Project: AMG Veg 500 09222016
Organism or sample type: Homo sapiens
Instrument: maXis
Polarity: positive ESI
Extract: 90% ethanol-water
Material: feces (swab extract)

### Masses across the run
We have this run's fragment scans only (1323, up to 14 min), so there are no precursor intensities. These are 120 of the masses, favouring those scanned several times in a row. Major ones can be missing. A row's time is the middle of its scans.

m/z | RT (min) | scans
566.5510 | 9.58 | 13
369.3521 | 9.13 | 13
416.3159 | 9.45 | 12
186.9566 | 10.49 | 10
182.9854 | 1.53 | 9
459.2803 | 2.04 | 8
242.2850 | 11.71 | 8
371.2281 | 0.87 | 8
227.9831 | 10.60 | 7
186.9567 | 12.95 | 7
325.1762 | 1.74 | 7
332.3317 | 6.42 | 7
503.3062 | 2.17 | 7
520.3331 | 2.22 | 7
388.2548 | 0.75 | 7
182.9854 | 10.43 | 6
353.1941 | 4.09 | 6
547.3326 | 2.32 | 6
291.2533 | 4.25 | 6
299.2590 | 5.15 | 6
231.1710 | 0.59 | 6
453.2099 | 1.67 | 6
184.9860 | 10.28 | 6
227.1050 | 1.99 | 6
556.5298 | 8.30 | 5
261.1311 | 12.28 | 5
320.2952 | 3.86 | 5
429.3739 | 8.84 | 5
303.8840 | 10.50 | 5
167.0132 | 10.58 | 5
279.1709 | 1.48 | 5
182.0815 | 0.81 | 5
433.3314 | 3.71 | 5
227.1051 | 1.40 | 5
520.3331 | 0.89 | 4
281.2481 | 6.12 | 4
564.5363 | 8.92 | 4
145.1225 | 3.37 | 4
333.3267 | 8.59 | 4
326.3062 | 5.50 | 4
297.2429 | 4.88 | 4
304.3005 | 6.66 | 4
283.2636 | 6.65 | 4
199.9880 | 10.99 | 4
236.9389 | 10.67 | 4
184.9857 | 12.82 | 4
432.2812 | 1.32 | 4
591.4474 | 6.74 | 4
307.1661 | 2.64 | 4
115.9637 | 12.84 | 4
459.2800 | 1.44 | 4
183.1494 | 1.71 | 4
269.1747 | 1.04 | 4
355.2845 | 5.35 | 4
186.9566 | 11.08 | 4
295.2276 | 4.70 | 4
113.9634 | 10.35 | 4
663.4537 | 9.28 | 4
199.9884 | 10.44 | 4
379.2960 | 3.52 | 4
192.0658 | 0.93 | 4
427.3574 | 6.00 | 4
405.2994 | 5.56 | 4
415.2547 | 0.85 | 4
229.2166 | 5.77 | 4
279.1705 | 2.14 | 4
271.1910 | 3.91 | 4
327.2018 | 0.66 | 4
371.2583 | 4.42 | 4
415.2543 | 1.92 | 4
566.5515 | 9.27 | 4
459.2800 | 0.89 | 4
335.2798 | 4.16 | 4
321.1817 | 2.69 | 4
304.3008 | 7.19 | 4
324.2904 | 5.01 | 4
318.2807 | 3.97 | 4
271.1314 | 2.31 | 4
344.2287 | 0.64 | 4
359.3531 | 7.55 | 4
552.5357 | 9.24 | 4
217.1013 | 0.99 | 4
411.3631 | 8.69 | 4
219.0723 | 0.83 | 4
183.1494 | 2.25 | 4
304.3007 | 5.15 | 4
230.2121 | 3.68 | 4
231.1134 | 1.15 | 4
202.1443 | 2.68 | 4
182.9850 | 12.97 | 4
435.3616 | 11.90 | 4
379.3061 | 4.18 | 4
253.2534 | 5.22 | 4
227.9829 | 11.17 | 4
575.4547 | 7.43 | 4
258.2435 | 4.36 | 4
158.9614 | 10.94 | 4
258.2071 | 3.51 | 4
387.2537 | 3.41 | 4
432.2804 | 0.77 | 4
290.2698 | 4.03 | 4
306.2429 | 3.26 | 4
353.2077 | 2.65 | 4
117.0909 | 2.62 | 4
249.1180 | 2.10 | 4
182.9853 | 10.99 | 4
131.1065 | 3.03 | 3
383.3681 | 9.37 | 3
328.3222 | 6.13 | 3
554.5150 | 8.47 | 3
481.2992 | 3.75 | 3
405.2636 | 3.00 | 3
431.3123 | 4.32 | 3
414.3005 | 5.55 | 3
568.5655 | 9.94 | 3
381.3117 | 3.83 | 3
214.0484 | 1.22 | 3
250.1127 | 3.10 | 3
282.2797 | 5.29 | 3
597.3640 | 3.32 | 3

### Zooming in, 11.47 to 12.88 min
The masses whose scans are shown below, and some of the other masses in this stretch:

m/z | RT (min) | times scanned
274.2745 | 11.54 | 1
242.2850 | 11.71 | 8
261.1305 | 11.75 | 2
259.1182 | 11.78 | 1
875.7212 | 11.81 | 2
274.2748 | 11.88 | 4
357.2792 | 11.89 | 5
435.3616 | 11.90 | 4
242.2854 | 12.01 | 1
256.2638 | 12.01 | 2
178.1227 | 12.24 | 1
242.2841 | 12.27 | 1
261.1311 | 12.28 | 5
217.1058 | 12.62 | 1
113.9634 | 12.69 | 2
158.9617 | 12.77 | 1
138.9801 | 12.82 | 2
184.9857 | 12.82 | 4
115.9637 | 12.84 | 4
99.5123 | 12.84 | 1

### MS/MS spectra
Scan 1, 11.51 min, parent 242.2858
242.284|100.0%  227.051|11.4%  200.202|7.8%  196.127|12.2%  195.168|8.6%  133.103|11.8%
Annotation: Tentative composition C16H36N+. A better scan would help confirm this.

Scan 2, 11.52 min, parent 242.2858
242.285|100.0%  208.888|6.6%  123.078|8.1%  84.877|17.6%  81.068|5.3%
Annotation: Tentative composition C16H36N+. A better scan would help confirm this.

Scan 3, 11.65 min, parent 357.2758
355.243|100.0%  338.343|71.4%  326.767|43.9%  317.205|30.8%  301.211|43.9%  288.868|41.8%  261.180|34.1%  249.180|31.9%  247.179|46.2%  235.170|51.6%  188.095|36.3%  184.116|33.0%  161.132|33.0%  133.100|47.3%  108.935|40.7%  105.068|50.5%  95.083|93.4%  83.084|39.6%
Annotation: Fragments with one fitting formula: 161.132 C12H17+, 133.100 C10H13+.

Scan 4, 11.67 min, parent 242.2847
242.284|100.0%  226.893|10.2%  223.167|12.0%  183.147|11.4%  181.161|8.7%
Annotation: Composition C16H36N+; not identified further.

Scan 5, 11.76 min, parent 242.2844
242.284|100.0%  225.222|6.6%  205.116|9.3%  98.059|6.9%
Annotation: Composition C16H36N+; not identified further.

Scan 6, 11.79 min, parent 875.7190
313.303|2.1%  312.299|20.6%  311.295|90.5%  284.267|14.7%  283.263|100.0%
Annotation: Tentative composition C50H99O11+. (p = 0.80).
Fragment ions: 283.263 = C18H35O2+; 311.295 = C20H39O2+

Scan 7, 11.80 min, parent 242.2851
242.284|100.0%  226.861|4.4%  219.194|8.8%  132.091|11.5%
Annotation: Tentative composition C16H36N+.

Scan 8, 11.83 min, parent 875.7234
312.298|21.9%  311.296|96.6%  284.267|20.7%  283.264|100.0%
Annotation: Tentative composition C50H99O11+. (p = 0.80).
Fragment ions: 283.264 = C18H35O2+; 311.296 = C20H39O2+

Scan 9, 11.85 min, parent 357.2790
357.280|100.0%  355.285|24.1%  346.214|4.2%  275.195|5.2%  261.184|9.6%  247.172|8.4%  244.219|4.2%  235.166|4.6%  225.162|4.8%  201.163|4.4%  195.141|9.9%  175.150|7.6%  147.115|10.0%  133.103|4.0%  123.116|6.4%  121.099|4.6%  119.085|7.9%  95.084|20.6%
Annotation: Tentative composition C24H37O2+.

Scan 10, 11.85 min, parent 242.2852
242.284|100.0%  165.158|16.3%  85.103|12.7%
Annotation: Composition C16H36N+; not identified further. A better scan would help confirm this.

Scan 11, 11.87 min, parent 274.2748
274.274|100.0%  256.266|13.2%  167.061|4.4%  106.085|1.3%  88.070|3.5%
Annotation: Tentative composition C16H36NO2+.

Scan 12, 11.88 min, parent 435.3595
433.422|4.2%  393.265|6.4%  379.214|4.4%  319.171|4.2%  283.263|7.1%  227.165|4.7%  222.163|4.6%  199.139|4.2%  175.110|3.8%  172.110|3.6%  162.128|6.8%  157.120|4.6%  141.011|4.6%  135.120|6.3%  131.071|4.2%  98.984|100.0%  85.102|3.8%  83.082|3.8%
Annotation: [M+H]+ of C24H51O4P; a weak lead is Tris(2-ethylhexyl)phosphate, CCCCC(CC)COP(=O)(OCC(CC)CCCC)OCC(CC)CCCC or something close to it. (p = 0.55).
Fragment ions: 98.984 = H4O4P+
Ranked candidates for C24H51O4P [M+H]+: Tris(2-ethylhexyl)phosphate, CCCCC(CC)COP(=O)(OCC(CC)CCCC)OCC(CC)CCCC 33%; didodecyl hydrogen phosphate, CCCCCCCCCCCCOP(=O)(O)OCCCCCCCCCCCC 9%; trioctyl phosphate, CCCCCCCCOP(=O)(OCCCCCCCC)OCCCCCCCC 5%; not listed 53%

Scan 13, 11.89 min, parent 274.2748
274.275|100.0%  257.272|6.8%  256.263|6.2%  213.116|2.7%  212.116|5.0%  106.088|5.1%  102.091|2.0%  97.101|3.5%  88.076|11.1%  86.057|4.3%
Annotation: Composition C16H36NO2+; not identified further. (p = 1.00).
Fragment ions: 88.076 = C4H10NO+; 97.101 = C7H13+; 102.091 = C5H12NO+; 256.263 = C16H34NO+ (H2O lost); 274.275 = C16H36NO2+ (precursor)

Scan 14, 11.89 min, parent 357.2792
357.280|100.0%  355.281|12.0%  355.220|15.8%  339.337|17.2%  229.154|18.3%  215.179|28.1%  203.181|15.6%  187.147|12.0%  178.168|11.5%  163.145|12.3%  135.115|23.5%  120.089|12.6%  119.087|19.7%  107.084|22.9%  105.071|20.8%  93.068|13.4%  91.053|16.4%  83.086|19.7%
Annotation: Composition C24H37O2+; not identified further.

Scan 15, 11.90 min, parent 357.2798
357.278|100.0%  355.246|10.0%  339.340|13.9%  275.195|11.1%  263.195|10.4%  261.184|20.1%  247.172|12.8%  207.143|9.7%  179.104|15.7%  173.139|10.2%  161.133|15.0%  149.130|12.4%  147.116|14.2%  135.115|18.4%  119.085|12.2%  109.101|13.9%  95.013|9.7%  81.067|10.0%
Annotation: Tentative composition C24H37O2+.

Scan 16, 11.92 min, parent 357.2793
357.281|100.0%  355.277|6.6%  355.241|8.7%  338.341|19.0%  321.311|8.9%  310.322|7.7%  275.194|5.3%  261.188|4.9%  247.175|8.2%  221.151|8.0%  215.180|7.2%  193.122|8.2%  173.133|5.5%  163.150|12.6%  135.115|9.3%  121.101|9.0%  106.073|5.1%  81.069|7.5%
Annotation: Composition C24H37O2+; not identified further. A better scan would help confirm this.

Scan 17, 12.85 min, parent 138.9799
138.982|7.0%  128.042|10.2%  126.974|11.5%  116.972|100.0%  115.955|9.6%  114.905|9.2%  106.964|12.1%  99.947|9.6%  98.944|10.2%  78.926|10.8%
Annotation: Likely inorganic or metal-containing ion. (p = 0.65)

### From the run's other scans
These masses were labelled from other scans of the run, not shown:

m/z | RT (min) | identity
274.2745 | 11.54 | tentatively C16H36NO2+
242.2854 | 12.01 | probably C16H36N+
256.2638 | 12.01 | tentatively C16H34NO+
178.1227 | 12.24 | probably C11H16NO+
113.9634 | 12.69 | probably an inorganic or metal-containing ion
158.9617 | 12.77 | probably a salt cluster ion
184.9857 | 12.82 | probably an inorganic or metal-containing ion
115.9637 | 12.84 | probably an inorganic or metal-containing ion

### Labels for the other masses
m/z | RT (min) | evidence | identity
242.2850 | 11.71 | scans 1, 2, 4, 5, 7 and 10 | tentatively C16H36N+
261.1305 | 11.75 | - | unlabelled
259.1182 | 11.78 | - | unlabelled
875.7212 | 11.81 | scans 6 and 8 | tentatively C50H99O11+
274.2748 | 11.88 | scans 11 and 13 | tentatively C16H36NO2+
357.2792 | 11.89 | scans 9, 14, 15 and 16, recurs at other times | tentatively C24H37O2+ (perhaps background, or a peak's tail)
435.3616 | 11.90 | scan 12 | tentatively Tris(2-ethylhexyl)phosphate or an isomer, C24H51O4P [M+H]+, usually a lab contaminant
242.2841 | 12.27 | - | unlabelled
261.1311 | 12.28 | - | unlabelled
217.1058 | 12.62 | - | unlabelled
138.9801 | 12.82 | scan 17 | probably an inorganic or metal-containing ion
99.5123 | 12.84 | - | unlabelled